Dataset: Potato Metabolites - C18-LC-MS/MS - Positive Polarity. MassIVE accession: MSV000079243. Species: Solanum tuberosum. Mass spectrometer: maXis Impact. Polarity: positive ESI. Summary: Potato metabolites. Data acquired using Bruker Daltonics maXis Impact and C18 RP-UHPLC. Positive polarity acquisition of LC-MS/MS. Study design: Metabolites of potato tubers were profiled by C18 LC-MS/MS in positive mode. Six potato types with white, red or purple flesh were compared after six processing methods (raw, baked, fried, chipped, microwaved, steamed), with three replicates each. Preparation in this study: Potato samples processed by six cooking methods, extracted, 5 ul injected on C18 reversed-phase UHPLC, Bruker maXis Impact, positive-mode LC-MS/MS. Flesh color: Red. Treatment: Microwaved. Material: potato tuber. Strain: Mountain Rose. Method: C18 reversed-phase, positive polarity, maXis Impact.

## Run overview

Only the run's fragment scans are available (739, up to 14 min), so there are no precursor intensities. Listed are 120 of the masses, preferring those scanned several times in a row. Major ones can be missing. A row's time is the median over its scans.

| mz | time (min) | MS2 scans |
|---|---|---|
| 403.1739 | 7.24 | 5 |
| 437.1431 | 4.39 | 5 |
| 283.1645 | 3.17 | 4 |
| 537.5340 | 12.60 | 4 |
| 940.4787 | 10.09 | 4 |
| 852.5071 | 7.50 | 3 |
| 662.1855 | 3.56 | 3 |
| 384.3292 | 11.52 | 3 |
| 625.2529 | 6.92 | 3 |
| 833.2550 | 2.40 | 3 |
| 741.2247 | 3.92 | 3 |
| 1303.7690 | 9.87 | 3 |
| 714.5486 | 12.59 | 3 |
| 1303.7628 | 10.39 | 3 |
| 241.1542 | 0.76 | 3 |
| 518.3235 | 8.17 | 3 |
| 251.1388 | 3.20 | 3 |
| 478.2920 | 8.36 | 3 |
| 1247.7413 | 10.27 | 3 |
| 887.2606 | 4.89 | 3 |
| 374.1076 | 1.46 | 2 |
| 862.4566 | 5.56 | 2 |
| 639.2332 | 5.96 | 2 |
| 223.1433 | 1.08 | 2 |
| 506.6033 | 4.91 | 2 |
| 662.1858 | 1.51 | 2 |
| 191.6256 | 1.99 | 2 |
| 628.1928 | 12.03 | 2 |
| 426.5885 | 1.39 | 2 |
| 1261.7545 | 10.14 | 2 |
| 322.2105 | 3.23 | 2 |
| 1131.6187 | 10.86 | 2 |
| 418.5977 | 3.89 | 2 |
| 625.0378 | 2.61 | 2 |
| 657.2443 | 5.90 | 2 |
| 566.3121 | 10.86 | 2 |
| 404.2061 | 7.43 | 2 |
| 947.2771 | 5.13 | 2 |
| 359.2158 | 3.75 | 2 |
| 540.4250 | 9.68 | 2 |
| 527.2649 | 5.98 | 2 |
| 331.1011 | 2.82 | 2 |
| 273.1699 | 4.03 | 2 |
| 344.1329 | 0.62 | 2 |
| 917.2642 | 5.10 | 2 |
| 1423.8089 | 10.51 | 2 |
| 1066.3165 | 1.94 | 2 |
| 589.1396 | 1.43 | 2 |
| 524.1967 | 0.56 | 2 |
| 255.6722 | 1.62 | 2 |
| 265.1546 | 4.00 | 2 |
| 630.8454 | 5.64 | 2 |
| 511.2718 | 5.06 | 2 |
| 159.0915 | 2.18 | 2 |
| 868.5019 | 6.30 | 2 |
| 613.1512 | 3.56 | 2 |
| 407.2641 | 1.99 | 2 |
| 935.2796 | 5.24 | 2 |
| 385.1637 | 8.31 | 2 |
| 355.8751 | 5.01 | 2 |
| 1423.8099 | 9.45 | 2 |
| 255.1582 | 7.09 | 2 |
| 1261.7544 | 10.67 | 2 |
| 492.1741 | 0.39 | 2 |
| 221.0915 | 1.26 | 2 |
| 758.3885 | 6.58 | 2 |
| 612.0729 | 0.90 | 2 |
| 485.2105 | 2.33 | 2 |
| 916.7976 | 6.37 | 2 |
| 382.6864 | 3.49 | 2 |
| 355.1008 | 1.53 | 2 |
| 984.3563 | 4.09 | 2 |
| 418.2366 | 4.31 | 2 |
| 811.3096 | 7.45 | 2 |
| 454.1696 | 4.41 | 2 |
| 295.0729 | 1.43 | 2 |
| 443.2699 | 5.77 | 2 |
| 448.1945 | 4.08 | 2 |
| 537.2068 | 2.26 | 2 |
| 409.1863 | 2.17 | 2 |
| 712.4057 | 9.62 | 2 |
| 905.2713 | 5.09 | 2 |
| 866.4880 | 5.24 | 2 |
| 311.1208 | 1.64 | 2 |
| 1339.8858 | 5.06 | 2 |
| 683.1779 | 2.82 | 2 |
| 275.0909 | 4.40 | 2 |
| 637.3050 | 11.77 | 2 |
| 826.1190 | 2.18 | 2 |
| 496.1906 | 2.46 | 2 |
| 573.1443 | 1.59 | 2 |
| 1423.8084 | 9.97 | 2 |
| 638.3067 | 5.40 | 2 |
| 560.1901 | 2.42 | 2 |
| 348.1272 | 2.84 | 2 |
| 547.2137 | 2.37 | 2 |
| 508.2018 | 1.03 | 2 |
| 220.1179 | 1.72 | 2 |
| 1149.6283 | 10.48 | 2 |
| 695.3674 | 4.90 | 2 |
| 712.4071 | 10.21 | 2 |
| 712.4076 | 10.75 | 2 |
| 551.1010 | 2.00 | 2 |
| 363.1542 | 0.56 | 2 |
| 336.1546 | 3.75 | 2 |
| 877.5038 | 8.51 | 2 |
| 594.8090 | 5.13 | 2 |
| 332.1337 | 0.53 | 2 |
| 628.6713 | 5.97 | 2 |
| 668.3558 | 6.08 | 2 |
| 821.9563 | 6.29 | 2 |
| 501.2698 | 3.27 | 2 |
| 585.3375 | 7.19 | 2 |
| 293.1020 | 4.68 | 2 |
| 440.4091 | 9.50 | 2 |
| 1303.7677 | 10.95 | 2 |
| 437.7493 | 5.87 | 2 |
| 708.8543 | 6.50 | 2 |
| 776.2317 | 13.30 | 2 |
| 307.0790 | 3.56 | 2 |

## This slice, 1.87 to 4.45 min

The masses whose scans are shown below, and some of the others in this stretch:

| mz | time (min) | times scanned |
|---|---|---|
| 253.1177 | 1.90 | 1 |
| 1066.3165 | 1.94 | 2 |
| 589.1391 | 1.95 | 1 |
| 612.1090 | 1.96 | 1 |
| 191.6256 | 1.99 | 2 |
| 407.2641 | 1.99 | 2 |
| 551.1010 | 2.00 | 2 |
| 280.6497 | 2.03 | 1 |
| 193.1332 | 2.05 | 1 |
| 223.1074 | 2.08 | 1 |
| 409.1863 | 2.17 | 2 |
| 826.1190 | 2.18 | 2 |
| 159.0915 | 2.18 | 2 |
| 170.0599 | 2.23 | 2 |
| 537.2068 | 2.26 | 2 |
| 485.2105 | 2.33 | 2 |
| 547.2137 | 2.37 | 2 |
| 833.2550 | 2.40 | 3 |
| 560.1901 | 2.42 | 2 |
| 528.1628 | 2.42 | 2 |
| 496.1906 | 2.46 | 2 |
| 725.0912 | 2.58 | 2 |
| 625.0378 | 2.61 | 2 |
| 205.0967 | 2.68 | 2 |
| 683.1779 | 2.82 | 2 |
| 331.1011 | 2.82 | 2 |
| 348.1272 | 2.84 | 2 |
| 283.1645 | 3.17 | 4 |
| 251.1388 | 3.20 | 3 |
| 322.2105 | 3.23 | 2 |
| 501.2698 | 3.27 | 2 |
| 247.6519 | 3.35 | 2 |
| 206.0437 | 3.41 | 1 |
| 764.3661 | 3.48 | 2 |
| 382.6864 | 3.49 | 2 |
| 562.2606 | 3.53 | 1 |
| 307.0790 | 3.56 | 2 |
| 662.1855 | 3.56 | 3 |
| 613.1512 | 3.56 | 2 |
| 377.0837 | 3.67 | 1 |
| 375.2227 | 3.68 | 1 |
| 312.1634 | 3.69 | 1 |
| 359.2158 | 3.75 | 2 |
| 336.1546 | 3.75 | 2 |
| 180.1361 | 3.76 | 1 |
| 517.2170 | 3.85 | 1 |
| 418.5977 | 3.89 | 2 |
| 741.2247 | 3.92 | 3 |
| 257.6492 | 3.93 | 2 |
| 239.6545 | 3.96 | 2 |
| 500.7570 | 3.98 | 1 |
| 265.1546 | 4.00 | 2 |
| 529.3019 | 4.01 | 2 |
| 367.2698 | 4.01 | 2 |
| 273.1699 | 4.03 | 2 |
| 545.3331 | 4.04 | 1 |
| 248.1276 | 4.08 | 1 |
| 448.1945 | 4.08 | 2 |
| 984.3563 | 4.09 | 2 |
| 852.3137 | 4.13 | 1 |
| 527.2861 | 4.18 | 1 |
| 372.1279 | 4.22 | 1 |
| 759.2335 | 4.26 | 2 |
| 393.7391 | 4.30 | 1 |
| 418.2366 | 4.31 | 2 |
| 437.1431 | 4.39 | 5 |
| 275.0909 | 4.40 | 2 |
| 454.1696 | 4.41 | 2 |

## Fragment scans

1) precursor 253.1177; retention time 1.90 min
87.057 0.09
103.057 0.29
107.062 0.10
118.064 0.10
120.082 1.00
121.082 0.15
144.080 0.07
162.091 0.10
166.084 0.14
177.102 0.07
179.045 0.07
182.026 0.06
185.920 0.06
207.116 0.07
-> C12H17N2O4+; most likely C12H16N2O4 as [M+H]+. No structure assigned. Likely class: Carboxylic acids and derivatives.
Annotated peaks: 118.064 C8H8N+; 120.082 C8H10N+; 144.080 C10H10N+; 162.091 C10H12NO+ (loss of C2H5NO3); 177.102 C10H13N2O+ (loss of C2H4O3); 179.045 C8H7N2O3+ (loss of C4H10O)

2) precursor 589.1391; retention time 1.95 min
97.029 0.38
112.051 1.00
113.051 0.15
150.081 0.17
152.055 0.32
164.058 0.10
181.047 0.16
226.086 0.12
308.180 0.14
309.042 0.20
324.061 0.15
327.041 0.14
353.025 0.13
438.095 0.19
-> C19H26N8O12P+; most likely C19H25N8O12P as [M+H]+. No structure assigned.
Candidates for C19H25N8O12P [M+H]+, with the chance of each: Nc1ccn(C2OC(COP(=O)(O)OC3C(CO)OC(n4cnc5c(=O)[nH]c(N)nc54)C3O)C(O)C2O)c(=O)n1, p=22%; Nc1ccn(C2OC(CO)C(OP(=O)(O)OCC3OC(n4cnc5c(=O)[nH]c(N)nc54)C(O)C3O)C2O)c(=O)n1, p=9%; Nc1ccn(C2OC(COP(=O)(O)OC3C(O)C(CO)OC3n3cnc4c(=O)[nH]c(N)nc43)C(O)C2O)c(=O)n1, p=7%; N=c1ccn(C2OC(CO)C(O)C2OP(=O)(O)OCC2OC(n3cnc4c(O)nc(=N)[nH]c43)C(O)C2O)c(O)n1, p=6%; Nc1ccn(C2OC(COP(=O)(O)OCC3OC(n4cnc5c(=O)[nH]c(N)nc54)C(O)C3O)C(O)C2O)c(=O)n1, p=5%; not listed, p=51%
Annotated peaks: 97.029 C5H5O2+; 152.055 C4H10NO5+

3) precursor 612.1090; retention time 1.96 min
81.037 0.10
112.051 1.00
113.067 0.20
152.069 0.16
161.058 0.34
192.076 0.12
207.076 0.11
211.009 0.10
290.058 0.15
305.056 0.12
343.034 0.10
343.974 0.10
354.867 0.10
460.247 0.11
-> C19H28N5O14P2+; most likely C19H27N5O14P2 as [M+H]+. No structure assigned. Likely class: Pyrimidine nucleotides.
Candidates for C19H27N5O14P2 [M+H]+, with the chance of each: Cc1cn(C2CC(O)C(COP(=O)(O)OC3CC(n4ccc(N)nc4=O)OC3COP(=O)(O)O)O2)c(=O)[nH]c1=O, p=10%; Cc1cn(C2CC(O)C(COP(=O)(O)OP(=O)(O)OCC3OC(n4ccc(N)nc4=O)CC3O)O2)c(=O)[nH]c1=O, p=6%; Cc1cn(C2CC(OP(=O)(O)OCC3OC(n4ccc(N)nc4=O)CC3OP(=O)(O)O)C(CO)O2)c(=O)[nH]c1=O, p=6%; Cc1cn(C2CC(OP(=O)(O)OCC3OC(n4ccc(N)nc4=O)CC3O)C(COP(=O)(O)O)O2)c(=O)[nH]c1=O, p=5%; Cc1cn(C2CC(O)C(COP(=O)(O)OC3CC(n4ccc(NP(=O)(O)O)nc4=O)OC3CO)O2)c(=O)[nH]c1=O, p=5%; not listed, p=68%
Annotated peaks: 192.076 C9H10N3O2+

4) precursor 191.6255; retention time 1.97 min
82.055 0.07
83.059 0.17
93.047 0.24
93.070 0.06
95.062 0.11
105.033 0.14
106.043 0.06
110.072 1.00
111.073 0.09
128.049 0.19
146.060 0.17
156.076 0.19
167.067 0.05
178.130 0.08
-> Formula: undetermined. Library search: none.

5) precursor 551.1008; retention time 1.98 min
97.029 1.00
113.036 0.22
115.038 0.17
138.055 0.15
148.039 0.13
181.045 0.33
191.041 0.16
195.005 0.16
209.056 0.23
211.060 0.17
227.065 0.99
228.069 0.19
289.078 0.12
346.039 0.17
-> C18H24N4O14P+; most likely C18H23N4O14P as [M+H]+. No structure assigned. Likely class: Pyrimidine nucleotides.
Candidates for C18H23N4O14P [M+H]+, with the chance of each: Uridylyl-(3',5')-uridine, O=c1ccn(C2OC(COP(=O)(O)OC3C(CO)OC(n4ccc(=O)[nH]c4=O)C3O)C(O)C2O)c(=O)[nH]1, p=39%; O=c1ccn(C2OC(COP(=O)(O)OCC3OC(n4ccc(=O)[nH]c4=O)C(O)C3O)C(O)C2O)c(=O)[nH]1, p=12%; O=c1ccn(C2OC(COP(=O)(O)OC3C(O)C(CO)OC3n3ccc(=O)[nH]c3=O)C(O)C2O)c(=O)[nH]1, p=11%; not listed, p=38%
Annotated peaks: 97.029 C5H5O2+; 115.038 C5H7O3+; 138.055 C7H8NO2+; 148.039 C8H6NO2+; 181.045 C4H9N2O6+; 191.041 C4H7N4O5+; 195.005 C5H8O6P+; 227.065 C9H11N2O5+

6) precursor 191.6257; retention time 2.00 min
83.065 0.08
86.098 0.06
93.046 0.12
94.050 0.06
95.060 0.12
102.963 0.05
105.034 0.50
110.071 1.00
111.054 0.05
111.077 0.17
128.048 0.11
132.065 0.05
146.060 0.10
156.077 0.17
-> Formula: undetermined. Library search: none.

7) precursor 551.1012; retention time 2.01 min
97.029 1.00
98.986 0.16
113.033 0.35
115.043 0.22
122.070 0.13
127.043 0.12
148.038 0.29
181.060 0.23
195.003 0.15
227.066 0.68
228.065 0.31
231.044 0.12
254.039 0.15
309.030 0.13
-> C18H24N4O14P+; most likely C18H23N4O14P as [M+H]+. No structure assigned. Likely class: Pyrimidine nucleotides.
Candidates for C18H23N4O14P [M+H]+, with the chance of each: Uridylyl-(3',5')-uridine, O=c1ccn(C2OC(COP(=O)(O)OC3C(CO)OC(n4ccc(=O)[nH]c4=O)C3O)C(O)C2O)c(=O)[nH]1, p=39%; O=c1ccn(C2OC(COP(=O)(O)OC3C(O)C(CO)OC3n3ccc(=O)[nH]c3=O)C(O)C2O)c(=O)[nH]1, p=13%; O=c1ccn(C2OC(COP(=O)(O)OCC3OC(n4ccc(=O)[nH]c4=O)C(O)C3O)C(O)C2O)c(=O)[nH]1, p=5%; O=c1ccn(C2OC(COP(=O)(O)C3(O)C(CO)OC(n4ccc(=O)[nH]c4=O)C3O)C(O)C2O)c(=O)[nH]1, p=4%; not listed, p=39%
Annotated peaks: 97.029 C5H5O2+; 122.070 C6H8N3+; 148.038 C6H4N4O+•; 181.060 C8H9N2O3+; 228.065 C13H10NO3+

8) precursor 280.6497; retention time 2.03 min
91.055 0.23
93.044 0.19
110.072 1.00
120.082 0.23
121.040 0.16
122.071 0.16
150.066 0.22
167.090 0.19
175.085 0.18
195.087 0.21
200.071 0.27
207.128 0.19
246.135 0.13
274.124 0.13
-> Formula: undetermined. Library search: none.

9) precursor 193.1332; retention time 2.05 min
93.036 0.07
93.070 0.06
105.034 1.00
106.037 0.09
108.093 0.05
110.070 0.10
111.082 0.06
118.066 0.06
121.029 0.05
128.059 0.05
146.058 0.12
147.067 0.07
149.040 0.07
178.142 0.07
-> C11H17N2O+; most likely C11H16N2O as [M+H]+. No structure assigned. Likely class: Benzene and substituted derivatives.
Annotated peaks: 93.070 C7H9+; 105.034 C7H5O+ (loss of C4H12N2); 118.066 C8H8N+ (loss of C3H9NO)

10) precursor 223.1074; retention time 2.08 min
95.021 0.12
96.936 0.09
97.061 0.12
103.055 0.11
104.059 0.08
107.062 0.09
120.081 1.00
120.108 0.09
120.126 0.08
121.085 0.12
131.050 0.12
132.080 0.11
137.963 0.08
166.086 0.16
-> C11H15N2O3+; most likely C11H14N2O3 as [M+H]+. No structure assigned. Likely class: Carboxylic acids and derivatives.
Candidates for C11H14N2O3 [M+H]+, with the chance of each: Glycyl-phenylalanine, NCC(=O)NC(Cc1ccccc1)C(=O)O, p=26%; 2-(methylcarbamoylamino)-3-phenylpropanoic acid, CNC(=O)NC(Cc1ccccc1)C(=O)O, p=4%; not listed, p=70%
Annotated peaks: 103.055 C8H7+; 120.081 C8H10N+; 131.050 C9H7O+ (loss of C2H8N2O2); 132.080 C9H10N+ (loss of C2H5NO3); 166.086 C9H12NO2+ (loss of C2H3NO)

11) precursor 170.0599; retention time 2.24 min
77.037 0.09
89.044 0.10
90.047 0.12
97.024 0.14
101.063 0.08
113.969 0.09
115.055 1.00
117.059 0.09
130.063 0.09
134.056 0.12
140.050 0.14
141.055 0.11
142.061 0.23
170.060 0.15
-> C11H8NO+; most likely C11H7NO as [M+H]+. No structure assigned.
Annotated peaks: 77.037 C6H5+ (loss of C5H3NO); 90.047 C7H6+•; 115.055 C9H7+ (loss of C2HNO); 140.050 C10H6N+ (loss of CH2O); 170.060 C11H8NO+ (precursor)

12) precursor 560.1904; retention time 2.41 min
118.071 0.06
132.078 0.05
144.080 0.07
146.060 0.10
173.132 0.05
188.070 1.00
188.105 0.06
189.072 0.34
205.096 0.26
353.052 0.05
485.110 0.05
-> By mass alone: 173.132 C13H17+, 144.080 C10H10N+. Formula: undetermined. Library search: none.

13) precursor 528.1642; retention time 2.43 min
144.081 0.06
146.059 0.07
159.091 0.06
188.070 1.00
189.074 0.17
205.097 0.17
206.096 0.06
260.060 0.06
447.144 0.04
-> By mass alone: 159.091 C10H11N2+, 144.081 C10H10N+. Formula: undetermined. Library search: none.

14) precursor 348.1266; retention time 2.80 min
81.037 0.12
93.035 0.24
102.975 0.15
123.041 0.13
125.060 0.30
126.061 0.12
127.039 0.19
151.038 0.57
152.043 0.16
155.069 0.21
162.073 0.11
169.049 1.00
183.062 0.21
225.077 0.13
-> Best ion formula, uncertain: C14H22NO9+.
Annotated peaks: 125.060 C7H9O2+; 127.039 C6H7O3+; 151.038 C8H7O3+; 169.049 C8H9O4+; 225.077 C11H13O5+

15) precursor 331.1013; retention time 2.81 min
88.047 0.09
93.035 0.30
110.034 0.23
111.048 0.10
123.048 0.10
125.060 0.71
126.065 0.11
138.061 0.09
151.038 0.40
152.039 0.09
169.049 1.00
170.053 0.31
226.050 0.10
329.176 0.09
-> C14H19O9+; most likely C14H18O9 as [M+H]+. No structure assigned.
Annotated peaks: 125.060 C7H9O2+; 151.038 C8H7O3+; 169.049 C8H9O4+

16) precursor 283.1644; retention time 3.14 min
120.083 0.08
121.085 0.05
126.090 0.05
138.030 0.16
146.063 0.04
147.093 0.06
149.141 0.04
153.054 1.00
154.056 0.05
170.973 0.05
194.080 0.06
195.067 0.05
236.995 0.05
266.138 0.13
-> C14H23N2O4+; most likely C14H22N2O4 as [M+H]+. No structure assigned.
Annotated peaks: 121.085 C5H13O3+; 138.030 C7H6O3+•; 153.054 C8H9O3+; 194.080 C10H12NO3+ (loss of C4H11NO); 266.138 C14H20NO4+ (loss of NH3)

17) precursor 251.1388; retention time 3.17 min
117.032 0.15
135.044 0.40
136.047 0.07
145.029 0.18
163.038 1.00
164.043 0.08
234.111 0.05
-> Best ion formula, uncertain: C13H19N2O3+. A better scan would help confirm this.
Annotated peaks: 135.044 C8H7O2+; 163.038 C9H7O3+ (loss of C4H12N2); 234.111 C13H16NO3+ (loss of NH3)

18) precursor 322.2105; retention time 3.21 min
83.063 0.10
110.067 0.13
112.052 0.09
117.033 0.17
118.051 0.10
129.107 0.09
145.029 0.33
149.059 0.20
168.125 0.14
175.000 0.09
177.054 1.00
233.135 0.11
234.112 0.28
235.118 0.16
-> C17H28N3O3+; most likely C17H27N3O3 as [M+H]+. No structure assigned. A better scan would help confirm this.
Candidates for C17H27N3O3 [M+H]+, with the chance of each: COc1cc(C=CC(=O)NCCCCNCCCN)ccc1O, p=32%; COc1cc(C=CC(=O)NCCCNCCCCN)ccc1O (in silico), p=11%; not listed, p=57%
Annotated peaks: 117.033 C8H5O+; 145.029 C9H5O2+; 149.059 C9H9O2+; 177.054 C10H9O3+; 234.112 C13H16NO3+ (loss of C4H12N2); 235.118 C13H17NO3+•

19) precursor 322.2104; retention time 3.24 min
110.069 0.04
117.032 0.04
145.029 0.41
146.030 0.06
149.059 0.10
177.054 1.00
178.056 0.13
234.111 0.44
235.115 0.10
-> C17H28N3O3+; most likely C17H27N3O3 as [M+H]+. No structure assigned.
Candidates for C17H27N3O3 [M+H]+, with the chance of each: COc1cc(C=CC(=O)NCCCCNCCCN)ccc1O, p=25%; COc1cc(C=CC(=O)NCCCNCCCCN)ccc1O (in silico), p=13%; not listed, p=62%
Annotated peaks: 145.029 C9H5O2+; 149.059 C9H9O2+; 177.054 C10H9O3+; 234.111 C13H16NO3+ (loss of C4H12N2)

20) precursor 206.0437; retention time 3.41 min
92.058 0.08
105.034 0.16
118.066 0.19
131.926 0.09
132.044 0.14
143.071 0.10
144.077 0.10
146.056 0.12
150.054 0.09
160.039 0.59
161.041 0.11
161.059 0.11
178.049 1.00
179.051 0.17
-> C10H8NO4+; most likely C10H7NO4 as [M+H]+. No structure assigned.
Candidates for C10H7NO4 [M+H]+, with the chance of each: xanthurenic acid, O=C(O)c1cc(O)c2cccc(O)c2n1, p=9%; 6-hydroxykynurenic acid, O=C(O)c1cc(=O)c2cc(O)ccc2[nH]1, p=4%; not listed, p=87%
Annotated peaks: 105.034 C7H5O+; 118.066 C8H8N+ (loss of C2O4); 132.044 C8H6NO+ (loss of C2H2O3); 150.054 C8H8NO2+ (loss of C2O2); 160.039 C9H6NO2+ (loss of CH2O2); 178.049 C9H8NO3+ (loss of CO)

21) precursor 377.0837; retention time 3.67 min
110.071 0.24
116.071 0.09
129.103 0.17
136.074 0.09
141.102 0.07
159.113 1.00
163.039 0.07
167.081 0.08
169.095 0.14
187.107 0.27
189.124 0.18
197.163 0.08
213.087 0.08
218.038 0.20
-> By mass alone: 116.071 C5H10NO2+. Formula: undetermined. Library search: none.

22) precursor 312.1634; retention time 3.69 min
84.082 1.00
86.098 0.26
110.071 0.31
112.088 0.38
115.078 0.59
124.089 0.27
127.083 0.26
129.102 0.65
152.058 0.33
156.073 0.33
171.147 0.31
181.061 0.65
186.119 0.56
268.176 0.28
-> Formula: undetermined. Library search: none.

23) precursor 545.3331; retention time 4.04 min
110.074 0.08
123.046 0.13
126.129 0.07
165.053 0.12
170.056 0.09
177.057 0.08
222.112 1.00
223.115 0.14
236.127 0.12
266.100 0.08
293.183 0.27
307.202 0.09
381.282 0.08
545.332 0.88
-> C29H45N4O6+; most likely C29H44N4O6 as [M+H]+. No structure assigned.
Candidates for C29H44N4O6 [M+H]+, with the chance of each: NCCCN(CCCCCN(CCCN)C(=O)CCc1ccc(O)c(O)c1)C(=O)CCc1ccc(O)c(O)c1, p=8%; O=C(CCc1ccc(O)c(O)c1)NCCCNCCCCCNCCCNC(=O)CCc1ccc(O)c(O)c1 (in silico), p=5%; O=C(CCc1ccc(O)c(O)c1)NCCCCNCCCCNCCCNC(=O)CCc1ccc(O)c(O)c1 (in silico), p=4%; not listed, p=83%
Annotated peaks: 165.053 C7H7N3O2+•; 170.056 C6H8N3O3+; 222.112 C12H16NO3+; 236.127 C13H18NO3+; 293.183 C11H25N4O5+; 307.202 C17H27N2O3+; 545.332 C29H45N4O6+ (precursor)

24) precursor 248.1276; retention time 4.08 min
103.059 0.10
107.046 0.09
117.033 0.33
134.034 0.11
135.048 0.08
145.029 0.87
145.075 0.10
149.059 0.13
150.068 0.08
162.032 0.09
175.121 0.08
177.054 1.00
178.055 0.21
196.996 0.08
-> Ion formula C14H18NO3+; adduct and structure open.
Annotated peaks: 117.033 C8H5O+; 145.029 C9H5O2+; 149.059 C9H9O2+ (loss of C5H9NO); 177.054 C10H9O3+ (loss of C4H9N)

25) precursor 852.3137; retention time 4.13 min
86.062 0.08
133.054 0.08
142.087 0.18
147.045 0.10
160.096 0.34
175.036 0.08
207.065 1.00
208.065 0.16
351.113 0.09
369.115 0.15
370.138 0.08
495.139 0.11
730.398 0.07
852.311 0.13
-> By mass alone: 142.087 C7H12NO2+. Formula: undetermined. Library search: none.

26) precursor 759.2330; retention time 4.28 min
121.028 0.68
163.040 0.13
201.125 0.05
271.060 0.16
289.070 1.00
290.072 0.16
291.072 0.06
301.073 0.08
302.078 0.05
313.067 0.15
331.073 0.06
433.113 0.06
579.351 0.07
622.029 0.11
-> C33H43O20+; most likely C33H42O20 as [M+H]+. No structure assigned.
Annotated peaks: 121.028 C7H5O2+; 163.040 C9H7O3+; 271.060 C15H11O5+; 289.070 C15H13O6+; 433.113 C21H21O10+

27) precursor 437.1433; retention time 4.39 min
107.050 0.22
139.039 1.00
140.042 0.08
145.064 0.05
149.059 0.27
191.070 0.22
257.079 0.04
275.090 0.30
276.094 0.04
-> Level 2: C21H24O10 | [M+H]+ | OCC1OC(Oc2cc(O)c3c(c2)OC(c2ccc(O)cc2)C(O)C3)C(O)C(O)C1O Isomers are not excluded. Compound class: Flavonoids.
Annotated peaks: 107.050 C7H7O+; 139.039 C7H7O3+; 145.064 C10H9O+; 149.059 C9H9O2+; 191.070 C11H11O3+; 257.079 C15H13O4+; 275.090 C15H15O5+

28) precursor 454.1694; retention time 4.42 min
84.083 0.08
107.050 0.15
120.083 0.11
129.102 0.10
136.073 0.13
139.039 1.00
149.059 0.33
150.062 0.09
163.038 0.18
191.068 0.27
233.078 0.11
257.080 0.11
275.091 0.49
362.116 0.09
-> Elutes with scan 27, and together they fit one molecule, C21H24O10, as [M+H]+ there and [M+NH4]+ here. Tentatively OCC1OC(Oc2cc(O)c3c(c2)OC(c2ccc(O)cc2)C(O)C3)C(O)C(O)C1O or a related isomer (C21H24O10, [M+NH4]+). Likely class: Flavonoids.
Candidates for C21H24O10 [M+NH4]+, with the chance of each: OCC1OC(Oc2cc(O)c3c(c2)OC(c2ccc(O)cc2)C(O)C3)C(O)C(O)C1O, p=45%; epiafzelechin 3-o-beta-d-allopyranoside, OCC1OC(OC2Cc3c(O)cc(O)cc3OC2c2ccc(O)cc2)C(O)C(O)C1O, p=7%; OCC1OC(Oc2cc(O)c3c(c2)OC(c2cccc(O)c2)C(O)C3)C(O)C(O)C1O (in silico), p=3%; not listed, p=45%
Annotated peaks: 107.050 C7H7O+; 139.039 C7H7O3+; 149.059 C9H9O2+; 163.038 C9H7O3+; 257.080 C15H13O4+; 275.091 C15H15O5+

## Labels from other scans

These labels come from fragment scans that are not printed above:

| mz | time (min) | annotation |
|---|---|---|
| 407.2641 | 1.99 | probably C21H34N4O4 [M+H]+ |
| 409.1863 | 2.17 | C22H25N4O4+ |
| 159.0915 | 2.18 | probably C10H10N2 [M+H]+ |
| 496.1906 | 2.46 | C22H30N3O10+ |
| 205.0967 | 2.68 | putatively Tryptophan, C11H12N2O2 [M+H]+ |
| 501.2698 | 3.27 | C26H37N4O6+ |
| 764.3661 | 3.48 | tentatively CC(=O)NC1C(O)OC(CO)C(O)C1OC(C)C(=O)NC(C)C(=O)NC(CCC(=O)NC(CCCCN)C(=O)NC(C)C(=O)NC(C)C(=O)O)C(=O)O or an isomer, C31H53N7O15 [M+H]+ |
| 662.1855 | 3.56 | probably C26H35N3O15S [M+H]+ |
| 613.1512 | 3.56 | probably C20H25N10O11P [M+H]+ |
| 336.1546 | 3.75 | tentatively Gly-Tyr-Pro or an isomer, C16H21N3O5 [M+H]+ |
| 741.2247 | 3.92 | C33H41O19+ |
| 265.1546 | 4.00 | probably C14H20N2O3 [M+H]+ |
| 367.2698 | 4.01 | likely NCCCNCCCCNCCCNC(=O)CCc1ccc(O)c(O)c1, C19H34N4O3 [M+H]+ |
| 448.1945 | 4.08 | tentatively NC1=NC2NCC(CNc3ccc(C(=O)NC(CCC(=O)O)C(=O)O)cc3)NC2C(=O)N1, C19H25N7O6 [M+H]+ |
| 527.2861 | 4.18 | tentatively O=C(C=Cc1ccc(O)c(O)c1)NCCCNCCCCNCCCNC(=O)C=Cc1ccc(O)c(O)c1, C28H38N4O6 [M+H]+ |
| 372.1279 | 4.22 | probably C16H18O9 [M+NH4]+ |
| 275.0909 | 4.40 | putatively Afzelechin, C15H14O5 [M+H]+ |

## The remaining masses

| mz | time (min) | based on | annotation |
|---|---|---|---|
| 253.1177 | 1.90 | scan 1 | probably C12H16N2O4 [M+H]+ |
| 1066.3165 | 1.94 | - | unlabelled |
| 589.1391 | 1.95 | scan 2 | probably C19H25N8O12P [M+H]+ |
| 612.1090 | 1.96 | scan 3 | probably C19H27N5O14P2 [M+H]+ |
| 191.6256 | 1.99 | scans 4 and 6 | unlabelled |
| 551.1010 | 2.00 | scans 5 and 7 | probably C18H23N4O14P [M+H]+ |
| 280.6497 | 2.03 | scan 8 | unlabelled |
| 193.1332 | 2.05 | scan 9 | probably C11H16N2O [M+H]+ |
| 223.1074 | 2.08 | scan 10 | probably C11H14N2O3 [M+H]+ |
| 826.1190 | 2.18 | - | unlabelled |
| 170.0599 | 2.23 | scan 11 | probably C11H7NO [M+H]+ |
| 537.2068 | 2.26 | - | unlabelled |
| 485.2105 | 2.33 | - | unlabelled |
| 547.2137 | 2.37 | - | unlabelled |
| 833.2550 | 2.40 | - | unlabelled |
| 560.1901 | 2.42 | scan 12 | unlabelled |
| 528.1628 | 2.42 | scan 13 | unlabelled |
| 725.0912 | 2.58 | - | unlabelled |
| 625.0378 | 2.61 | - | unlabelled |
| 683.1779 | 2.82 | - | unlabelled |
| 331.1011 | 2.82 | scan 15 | probably C14H18O9 [M+H]+ |
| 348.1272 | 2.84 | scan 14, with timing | probably [M+NH4]+ of the molecule that gives 331.1011 (C14H18O9) |
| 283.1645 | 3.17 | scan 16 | probably C14H22N2O4 [M+H]+ |
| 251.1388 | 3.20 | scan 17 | tentatively C13H19N2O3+ |
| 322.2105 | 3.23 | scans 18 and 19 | probably C17H27N3O3 [M+H]+ |
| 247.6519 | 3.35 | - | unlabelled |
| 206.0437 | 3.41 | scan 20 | probably C10H7NO4 [M+H]+ |
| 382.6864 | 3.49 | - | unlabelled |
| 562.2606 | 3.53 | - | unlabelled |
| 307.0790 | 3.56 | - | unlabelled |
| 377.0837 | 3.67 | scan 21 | unlabelled |
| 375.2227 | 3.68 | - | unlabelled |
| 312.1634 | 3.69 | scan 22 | unlabelled |
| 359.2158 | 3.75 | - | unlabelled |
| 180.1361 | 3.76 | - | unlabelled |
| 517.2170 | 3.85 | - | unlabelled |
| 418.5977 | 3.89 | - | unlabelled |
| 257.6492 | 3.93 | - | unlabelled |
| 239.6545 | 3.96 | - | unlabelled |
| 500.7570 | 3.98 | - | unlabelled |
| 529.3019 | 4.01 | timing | probably [2M+H]+ of the molecule that gives 265.1546 (C14H20N2O3) |
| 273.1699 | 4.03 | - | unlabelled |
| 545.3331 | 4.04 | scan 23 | probably C29H44N4O6 [M+H]+ |
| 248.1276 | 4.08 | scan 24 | C14H18NO3+ |
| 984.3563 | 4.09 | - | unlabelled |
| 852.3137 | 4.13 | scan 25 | unlabelled |
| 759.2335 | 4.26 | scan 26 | probably C33H42O20 [M+H]+ |
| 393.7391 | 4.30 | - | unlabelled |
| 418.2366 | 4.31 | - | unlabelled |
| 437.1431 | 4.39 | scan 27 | putatively OCC1OC(Oc2cc(O)c3c(c2)OC(c2ccc(O)cc2)C(O)C3)C(O)C(O)C1O or an isomer, C21H24O10 [M+H]+ |
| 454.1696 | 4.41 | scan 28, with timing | probably [M+NH4]+ of the molecule that gives 437.1431 (C21H24O10) |

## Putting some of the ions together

- At 2.82 min, 2 masses probably come from one molecule, C14H18O9: 331.1011 [M+H]+ and 348.1272 [M+NH4]+.
- At 4.00 min, 2 masses probably come from one molecule, C14H20N2O3: 265.1546 [M+H]+ and 529.3019 [2M+H]+.
- At 4.39 min, 2 masses probably come from one molecule, putatively OCC1OC(Oc2cc(O)c3c(c2)OC(c2ccc(O)cc2)C(O)C3)C(O)C(O)C1O or an isomer (C21H24O10): 437.1431 [M+H]+ and 454.1696 [M+NH4]+.